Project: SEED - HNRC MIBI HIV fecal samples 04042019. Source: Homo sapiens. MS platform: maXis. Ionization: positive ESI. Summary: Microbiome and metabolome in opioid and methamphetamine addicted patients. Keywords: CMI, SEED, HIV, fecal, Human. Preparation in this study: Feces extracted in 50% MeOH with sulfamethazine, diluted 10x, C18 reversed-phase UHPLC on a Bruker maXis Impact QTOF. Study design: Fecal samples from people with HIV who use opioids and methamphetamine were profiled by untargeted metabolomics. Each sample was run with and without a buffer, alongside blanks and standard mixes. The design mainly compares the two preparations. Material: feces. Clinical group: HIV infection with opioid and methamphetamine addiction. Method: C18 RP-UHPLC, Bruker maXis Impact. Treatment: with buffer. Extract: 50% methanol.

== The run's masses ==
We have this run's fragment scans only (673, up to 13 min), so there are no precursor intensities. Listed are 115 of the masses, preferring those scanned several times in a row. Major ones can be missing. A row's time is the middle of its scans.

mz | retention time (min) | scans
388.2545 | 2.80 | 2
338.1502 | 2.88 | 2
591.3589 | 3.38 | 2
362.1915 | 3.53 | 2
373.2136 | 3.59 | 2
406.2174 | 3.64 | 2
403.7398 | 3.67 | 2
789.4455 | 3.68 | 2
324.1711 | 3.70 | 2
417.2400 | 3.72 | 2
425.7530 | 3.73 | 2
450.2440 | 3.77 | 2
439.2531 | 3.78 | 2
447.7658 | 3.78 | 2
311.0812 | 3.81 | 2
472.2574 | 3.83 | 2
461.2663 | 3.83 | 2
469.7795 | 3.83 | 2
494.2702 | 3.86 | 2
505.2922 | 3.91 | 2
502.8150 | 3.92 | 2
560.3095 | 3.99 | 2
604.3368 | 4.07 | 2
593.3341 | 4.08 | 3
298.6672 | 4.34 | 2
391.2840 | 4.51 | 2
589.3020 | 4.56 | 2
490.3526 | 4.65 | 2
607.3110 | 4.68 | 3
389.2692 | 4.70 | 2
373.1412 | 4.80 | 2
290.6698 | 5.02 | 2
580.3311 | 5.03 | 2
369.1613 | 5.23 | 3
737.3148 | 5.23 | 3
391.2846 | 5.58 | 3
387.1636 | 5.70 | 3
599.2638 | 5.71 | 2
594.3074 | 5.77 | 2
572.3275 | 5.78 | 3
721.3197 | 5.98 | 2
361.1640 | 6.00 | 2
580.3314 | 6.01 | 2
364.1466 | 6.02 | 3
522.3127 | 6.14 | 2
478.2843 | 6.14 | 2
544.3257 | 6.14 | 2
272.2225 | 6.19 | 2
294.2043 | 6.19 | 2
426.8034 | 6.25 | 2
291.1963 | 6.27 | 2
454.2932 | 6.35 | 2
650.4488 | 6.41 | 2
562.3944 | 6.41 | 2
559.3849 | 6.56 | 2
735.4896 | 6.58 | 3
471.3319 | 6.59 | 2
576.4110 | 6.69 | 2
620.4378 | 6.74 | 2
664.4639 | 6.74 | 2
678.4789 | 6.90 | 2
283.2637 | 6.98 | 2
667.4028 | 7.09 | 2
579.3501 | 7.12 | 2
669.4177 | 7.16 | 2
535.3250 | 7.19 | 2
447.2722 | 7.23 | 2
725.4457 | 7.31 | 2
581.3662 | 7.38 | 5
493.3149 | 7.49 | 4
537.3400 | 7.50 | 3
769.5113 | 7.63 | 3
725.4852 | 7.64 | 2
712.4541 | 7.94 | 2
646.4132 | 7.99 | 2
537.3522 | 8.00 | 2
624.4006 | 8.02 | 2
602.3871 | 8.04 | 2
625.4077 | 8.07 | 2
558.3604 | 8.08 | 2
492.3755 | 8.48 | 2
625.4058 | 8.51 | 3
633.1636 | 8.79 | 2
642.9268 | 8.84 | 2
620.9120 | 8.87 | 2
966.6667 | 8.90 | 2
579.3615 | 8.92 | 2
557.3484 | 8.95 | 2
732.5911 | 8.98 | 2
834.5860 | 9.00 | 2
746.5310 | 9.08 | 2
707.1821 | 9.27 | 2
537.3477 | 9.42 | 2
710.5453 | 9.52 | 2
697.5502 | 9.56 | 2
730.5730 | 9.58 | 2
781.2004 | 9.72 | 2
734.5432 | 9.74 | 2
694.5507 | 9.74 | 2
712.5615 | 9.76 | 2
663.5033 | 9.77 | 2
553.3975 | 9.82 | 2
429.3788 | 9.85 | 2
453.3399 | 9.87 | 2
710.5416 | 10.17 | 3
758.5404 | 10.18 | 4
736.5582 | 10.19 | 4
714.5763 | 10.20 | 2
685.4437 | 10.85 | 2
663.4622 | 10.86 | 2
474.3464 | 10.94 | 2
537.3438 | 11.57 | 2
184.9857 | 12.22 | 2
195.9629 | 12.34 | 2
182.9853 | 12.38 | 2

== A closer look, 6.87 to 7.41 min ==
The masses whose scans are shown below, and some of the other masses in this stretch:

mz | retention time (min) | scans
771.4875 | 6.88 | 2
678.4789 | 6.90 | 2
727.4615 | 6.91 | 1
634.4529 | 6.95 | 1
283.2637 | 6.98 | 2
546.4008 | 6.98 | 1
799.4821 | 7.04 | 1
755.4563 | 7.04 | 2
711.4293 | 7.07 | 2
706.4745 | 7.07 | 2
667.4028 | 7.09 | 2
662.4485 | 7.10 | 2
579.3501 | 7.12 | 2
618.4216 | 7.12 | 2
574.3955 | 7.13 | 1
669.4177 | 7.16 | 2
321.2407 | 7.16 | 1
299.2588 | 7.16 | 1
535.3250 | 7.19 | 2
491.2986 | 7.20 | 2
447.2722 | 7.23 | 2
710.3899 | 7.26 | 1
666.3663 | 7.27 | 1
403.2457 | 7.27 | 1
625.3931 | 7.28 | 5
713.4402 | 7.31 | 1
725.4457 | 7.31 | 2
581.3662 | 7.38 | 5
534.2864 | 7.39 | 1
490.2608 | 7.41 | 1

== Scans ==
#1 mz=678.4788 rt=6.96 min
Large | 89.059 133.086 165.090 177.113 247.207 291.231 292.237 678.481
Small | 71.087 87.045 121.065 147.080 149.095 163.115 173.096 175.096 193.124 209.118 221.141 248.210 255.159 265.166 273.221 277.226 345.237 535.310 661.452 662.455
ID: Tentatively CCCCCCCCCc1ccc(OCCOCCOCCOCCOCCOCCOCCOCCOCCOCCO)cc1 or a related isomer (C35H64O11, [M+NH4]+). Estimated probability 0.51.
Chance of each structure for C35H64O11 [M+NH4]+:
CCCCCCCCCc1ccc(OCCOCCOCCOCCOCCOCCOCCOCCOCCOCCO)cc1: 0.27
CCCCCCC(C)(C)c1ccc(OCCOCCOCCOCCOCCOCCOCCOCCOCCOCCO)cc1: 0.16
CC(C)CC(C)CC(C)c1ccc(OCCOCCOCCOCCOCCOCCOCCOCCOCCOCCO)cc1: 0.04
something else: 0.53
Peak formulas, by exact mass:
87.045 C4H7O2+
89.059 C4H9O2+
121.065 C8H9O+
133.086 C6H13O3+
147.080 C10H11O+
165.090 C10H13O2+
173.096 C12H13O+
175.096 C8H15O4+
177.113 C8H17O4+
221.141 C13H19NO2+•
255.159 C14H23O4+
273.221 C19H29O+
291.231 C19H31O2+
535.310 C26H47O11+ loss of C9H21N
661.452 C35H65O11+ loss of NH3
678.481 C35H68NO11+ precursor

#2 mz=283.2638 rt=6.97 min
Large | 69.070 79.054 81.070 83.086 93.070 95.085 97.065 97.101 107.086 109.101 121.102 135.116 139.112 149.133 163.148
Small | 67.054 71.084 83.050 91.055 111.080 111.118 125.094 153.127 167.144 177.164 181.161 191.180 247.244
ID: Ion C18H35O2+, likely [M+H]+ of C18H34O2; structure open. Estimated probability 0.86. Class: Fatty Acyls.
Peak formulas, by exact mass:
67.054 C5H7+
69.070 C5H9+
79.054 C6H7+
81.070 C6H9+
83.050 C5H7O+
83.086 C6H11+
93.070 C7H9+
95.085 C7H11+ loss of C11H24O2
97.065 C6H9O+ loss of C12H26O
97.101 C7H13+ loss of C11H22O2
107.086 C8H11+
109.101 C8H13+ loss of C10H22O2
111.080 C7H11O+ loss of C11H24O
111.118 C8H15+ loss of C10H20O2
121.102 C9H13+
135.116 C10H15+
139.112 C9H15O+ loss of C9H20O
149.133 C11H17+
153.127 C10H17O+ loss of C8H18O
167.144 C11H19O+ loss of C7H16O

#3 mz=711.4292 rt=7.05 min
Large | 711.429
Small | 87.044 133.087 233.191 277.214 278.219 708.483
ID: Ion C36H64NaO12+, likely [M+Na]+ of C36H64O12; structure open. This ion alone may not settle the call. Estimated probability 0.91.
Peak formulas, by exact mass:
87.044 C4H7O2+
133.087 C6H13O3+
233.191 C16H25O+
277.214 C16H30NaO2+
711.429 C36H64NaO12+ precursor

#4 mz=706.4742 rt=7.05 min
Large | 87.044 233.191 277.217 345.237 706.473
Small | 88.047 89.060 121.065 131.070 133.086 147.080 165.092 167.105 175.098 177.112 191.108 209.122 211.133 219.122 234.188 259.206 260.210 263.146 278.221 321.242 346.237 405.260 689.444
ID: Comes out with scan 3, and together they fit one molecule, C36H64O12, as [M+Na]+ there and [M+NH4]+ here. The ion is then C36H68NO12+.
Chance of each structure for C36H64O12 [M+NH4]+:
CCCCCCCCc1ccc(OCCOCCOCCOCCOCCOCCOCCOCCOCCOCCOC(C)=O)cc1: 0.20
CC(=O)OCCOCCOCCOCCOCCOCCOCCOCCOCCOCCOc1ccc(C(C)(C)CC(C)(C)C)cc1 (in silico): 0.13
something else: 0.67
Peak formulas, by exact mass:
87.044 C4H7O2+
89.060 C4H9O2+
121.065 C8H9O+
131.070 C6H11O3+
133.086 C6H13O3+
147.080 C10H11O+
177.112 C8H17O4+
211.133 C12H19O3+
259.206 C18H27O+
277.217 C18H29O2+
321.242 C20H33O3+
706.473 C36H68NO12+ precursor

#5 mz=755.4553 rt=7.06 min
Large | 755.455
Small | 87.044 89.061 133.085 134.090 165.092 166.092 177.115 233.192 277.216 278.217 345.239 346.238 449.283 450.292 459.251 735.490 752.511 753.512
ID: Ion formula C38H68NaO13+; adduct and structure open. This ion alone may not settle the call.

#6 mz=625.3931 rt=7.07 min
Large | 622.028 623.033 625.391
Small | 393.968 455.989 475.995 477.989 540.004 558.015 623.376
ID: Ion formula C32H58NaO10+; adduct and structure open. This ion alone may not settle the call. Much of the strong signal is not assigned to this ion.

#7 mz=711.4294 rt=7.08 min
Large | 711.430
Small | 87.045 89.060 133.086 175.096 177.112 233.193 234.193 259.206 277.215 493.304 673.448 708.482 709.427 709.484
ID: Best ion formula, uncertain: C36H64NaO12+. This ion alone may not settle the call.

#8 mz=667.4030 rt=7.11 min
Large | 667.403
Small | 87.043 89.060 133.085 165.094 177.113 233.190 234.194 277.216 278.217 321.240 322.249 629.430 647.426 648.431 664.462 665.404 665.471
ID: Ion formula C34H60NaO11+; adduct and structure open. This ion alone may not settle the call.

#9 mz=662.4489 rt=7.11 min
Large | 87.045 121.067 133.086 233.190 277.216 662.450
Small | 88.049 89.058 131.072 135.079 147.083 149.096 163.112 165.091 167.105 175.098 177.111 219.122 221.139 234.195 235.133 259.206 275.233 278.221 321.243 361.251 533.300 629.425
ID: Tentatively CCCCCCCCc1ccc(OCCOCCOCCOCCOCCOCCOCCOCCOCCOC(C)=O)cc1 or a related isomer (C34H60O11, [M+NH4]+). Estimated probability 0.52.
Chance of each structure for C34H60O11 [M+NH4]+:
CCCCCCCCc1ccc(OCCOCCOCCOCCOCCOCCOCCOCCOCCOC(C)=O)cc1: 0.22
CC(=O)OCCOCCOCCOCCOCCOCCOCCOCCOCCOc1ccc(C(C)(C)CC(C)(C)C)cc1 (in silico): 0.06
something else: 0.72
Peak formulas, by exact mass:
87.045 C4H7O2+
133.086 C6H13O3+
149.096 C10H13O+
163.112 C11H15O+
165.091 C10H13O2+
177.111 C8H17O4+
219.122 C10H19O5+
221.139 C10H21O5+
233.190 C16H25O+
235.133 C14H19O3+
259.206 C18H27O+
277.216 C18H29O2+
321.243 C20H33O3+
662.450 C34H64NO11+ precursor

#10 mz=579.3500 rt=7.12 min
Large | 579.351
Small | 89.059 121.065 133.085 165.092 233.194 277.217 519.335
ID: Ion C30H52NaO9+, likely [M+Na]+ of C30H52O9; structure open. This ion alone may not settle the call. Estimated probability 0.92.
Peak formulas, by exact mass:
89.059 C4H9O2+
121.065 C8H9O+
133.085 C6H13O3+
165.092 C10H13O2+
277.217 C18H29O2+
579.351 C30H52NaO9+ precursor

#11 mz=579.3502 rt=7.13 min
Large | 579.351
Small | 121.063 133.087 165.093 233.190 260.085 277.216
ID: Ion C30H52NaO9+, likely [M+Na]+ of C30H52O9; structure open. This ion alone may not settle the call. Estimated probability 0.92.
Peak formulas, by exact mass:
121.063 C6H10NaO+
233.190 C16H25O+
277.216 C18H29O2+
579.351 C30H52NaO9+ precursor

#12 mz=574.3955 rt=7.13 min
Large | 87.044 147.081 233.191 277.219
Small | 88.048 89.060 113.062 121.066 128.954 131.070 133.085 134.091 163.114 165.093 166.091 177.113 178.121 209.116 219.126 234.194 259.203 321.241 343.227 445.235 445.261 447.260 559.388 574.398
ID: Appears at about the same time as scan 10, and together they fit one molecule, C30H52O9, as [M+Na]+ there and [M+NH4]+ here. So this ion is probably C30H56NO9+.
Chance of each structure for C30H52O9 [M+NH4]+:
CC(=O)OCCOCCOCCOCCOCCOCCOCCOc1ccc(C(C)(C)CC(C)(C)C)cc1 (in silico): 0.18
CCCCCCCCc1ccc(OCCOCCOCCOCCOCCOCCOCCOC(C)=O)cc1: 0.17
CCCCCCCCc1ccc(OCCOCCOCCOCCOCCOCCOCCOCC=O)cc1: 0.04
something else: 0.61
Peak formulas, by exact mass:
87.044 C4H7O2+
89.060 C4H9O2+
121.066 C8H9O+
131.070 C6H11O3+
133.085 C6H13O3+
147.081 C10H11O+
177.113 C8H17O4+
233.191 C16H25O+
447.260 C22H39O9+ loss of C8H17N
574.398 C30H56NO9+ precursor

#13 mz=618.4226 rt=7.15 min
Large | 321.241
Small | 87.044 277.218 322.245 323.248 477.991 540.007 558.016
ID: Ion formula C32H60NO10+; adduct and structure open. A better scan would help confirm this.

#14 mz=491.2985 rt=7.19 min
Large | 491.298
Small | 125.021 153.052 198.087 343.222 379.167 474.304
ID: Ion formula C26H44NaO7+; adduct and structure open. A better scan would help confirm this.

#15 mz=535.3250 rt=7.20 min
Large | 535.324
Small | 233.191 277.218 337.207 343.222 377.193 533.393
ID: Ion formula C28H48NaO8+; adduct and structure open. A better scan would help confirm this.

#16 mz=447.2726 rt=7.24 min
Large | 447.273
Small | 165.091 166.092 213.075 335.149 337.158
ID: Ion C24H40NaO6+, likely [M+Na]+ of C24H40O6; structure open. A better scan would help confirm this. Estimated probability 0.87.
Peak formulas, by exact mass:
165.091 C10H13O2+
213.075 C10H13O5+
447.273 C24H40NaO6+ precursor

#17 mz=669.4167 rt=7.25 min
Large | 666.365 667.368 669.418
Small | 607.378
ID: Best ion formula, uncertain: C34H62NaO11+. This ion alone may not settle the call.

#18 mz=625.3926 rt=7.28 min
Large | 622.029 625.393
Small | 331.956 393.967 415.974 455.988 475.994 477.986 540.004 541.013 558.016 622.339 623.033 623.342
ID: Ion formula C32H58NaO10+; adduct and structure open. This ion alone may not settle the call. Much of the strong signal is not assigned to this ion.

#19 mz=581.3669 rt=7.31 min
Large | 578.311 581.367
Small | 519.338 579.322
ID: Ion formula C30H54NaO9+; adduct and structure open. This ion alone may not settle the call.

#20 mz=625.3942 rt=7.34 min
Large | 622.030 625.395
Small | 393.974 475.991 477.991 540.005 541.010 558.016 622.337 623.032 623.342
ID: Best ion formula, uncertain: C34H57O10+. This spectrum alone may not be enough to confirm it. Much of the strong signal is not assigned to this ion.

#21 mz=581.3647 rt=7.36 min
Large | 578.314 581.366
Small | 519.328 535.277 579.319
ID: Best ion formula, uncertain: C30H54NaO9+. This ion alone may not settle the call.

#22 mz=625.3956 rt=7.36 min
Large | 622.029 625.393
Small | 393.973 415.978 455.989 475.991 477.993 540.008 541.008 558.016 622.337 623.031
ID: Best ion formula, uncertain: C34H57O10+. This spectrum alone may not be enough to confirm it. Much of the strong signal is not assigned to this ion.

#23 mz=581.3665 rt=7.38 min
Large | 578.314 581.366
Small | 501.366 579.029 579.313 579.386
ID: Ion formula C30H54NaO9+; adduct and structure open. This ion alone may not settle the call.

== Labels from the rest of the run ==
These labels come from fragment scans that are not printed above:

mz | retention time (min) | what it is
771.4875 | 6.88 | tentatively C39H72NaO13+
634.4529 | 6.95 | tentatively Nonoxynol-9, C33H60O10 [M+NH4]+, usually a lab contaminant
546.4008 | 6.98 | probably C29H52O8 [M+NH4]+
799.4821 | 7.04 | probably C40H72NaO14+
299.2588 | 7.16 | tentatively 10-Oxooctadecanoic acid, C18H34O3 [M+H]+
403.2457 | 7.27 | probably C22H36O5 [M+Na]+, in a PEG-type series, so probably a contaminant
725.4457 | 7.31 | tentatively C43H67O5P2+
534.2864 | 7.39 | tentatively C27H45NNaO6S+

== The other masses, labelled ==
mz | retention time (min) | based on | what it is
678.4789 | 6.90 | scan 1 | tentatively CCCCCCCCCc1ccc(OCCOCCOCCOCCOCCOCCOCCOCCOCCOCCO)cc1 or an isomer, C35H64O11 [M+NH4]+, usually a lab contaminant
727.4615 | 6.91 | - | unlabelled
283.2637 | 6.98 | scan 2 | probably C18H34O2 [M+H]+
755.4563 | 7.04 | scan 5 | probably C38H68NaO13+
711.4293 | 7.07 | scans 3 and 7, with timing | probably [M+Na]+ of the molecule that gives 706.4745 (C36H64O12)
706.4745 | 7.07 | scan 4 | probably C36H64O12 [M+NH4]+
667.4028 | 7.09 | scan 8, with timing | probably [M+Na]+ of the molecule that gives 662.4485 (C34H60O11), usually a lab contaminant
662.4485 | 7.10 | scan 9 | tentatively CCCCCCCCc1ccc(OCCOCCOCCOCCOCCOCCOCCOCCOCCOC(C)=O)cc1 or an isomer, C34H60O11 [M+NH4]+, usually a lab contaminant
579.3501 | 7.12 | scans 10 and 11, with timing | probably [M+Na]+ of the molecule that gives 574.3955 (C30H52O9)
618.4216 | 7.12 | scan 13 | probably C32H60NO10+
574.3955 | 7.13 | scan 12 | probably C30H52O9 [M+NH4]+
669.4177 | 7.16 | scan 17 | tentatively C34H62NaO11+
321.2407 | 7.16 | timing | probably [M+Na]+ of the molecule that gives 299.2588 (tentatively 10-Oxooctadecanoic acid)
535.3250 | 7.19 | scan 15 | probably C28H48NaO8+, in a PEG-type series, so probably a contaminant
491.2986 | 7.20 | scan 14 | probably C26H44NaO7+, in a PEG-type series, so probably a contaminant
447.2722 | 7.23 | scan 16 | probably C24H40O6 [M+Na]+, in a PEG-type series, so probably a contaminant
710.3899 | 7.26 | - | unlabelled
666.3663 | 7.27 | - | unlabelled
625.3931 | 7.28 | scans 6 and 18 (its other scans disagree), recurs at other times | probably C32H58NaO10+ (the spectrum may be mixed) (perhaps background, or a peak's tail)
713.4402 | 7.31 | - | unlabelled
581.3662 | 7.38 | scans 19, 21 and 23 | probably C30H54NaO9+
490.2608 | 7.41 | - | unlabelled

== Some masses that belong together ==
- At 7.07 min, 2 masses probably come from one molecule, C36H64O12: 706.4745 [M+NH4]+ and 711.4293 [M+Na]+.
- At 7.10 min, 2 masses probably come from one molecule, tentatively CCCCCCCCc1ccc(OCCOCCOCCOCCOCCOCCOCCOCCOCCOC(C)=O)cc1 or an isomer (C34H60O11), usually a lab contaminant: 662.4485 [M+NH4]+ and 667.4028 [M+Na]+.
- At 7.13 min, 2 masses probably come from one molecule, C30H52O9: 574.3955 [M+NH4]+ and 579.3501 [M+Na]+.
- At 7.16 min, 2 masses probably come from one molecule, tentatively 10-Oxooctadecanoic acid (C18H34O3): 299.2588 [M+H]+ and 321.2407 [M+Na]+.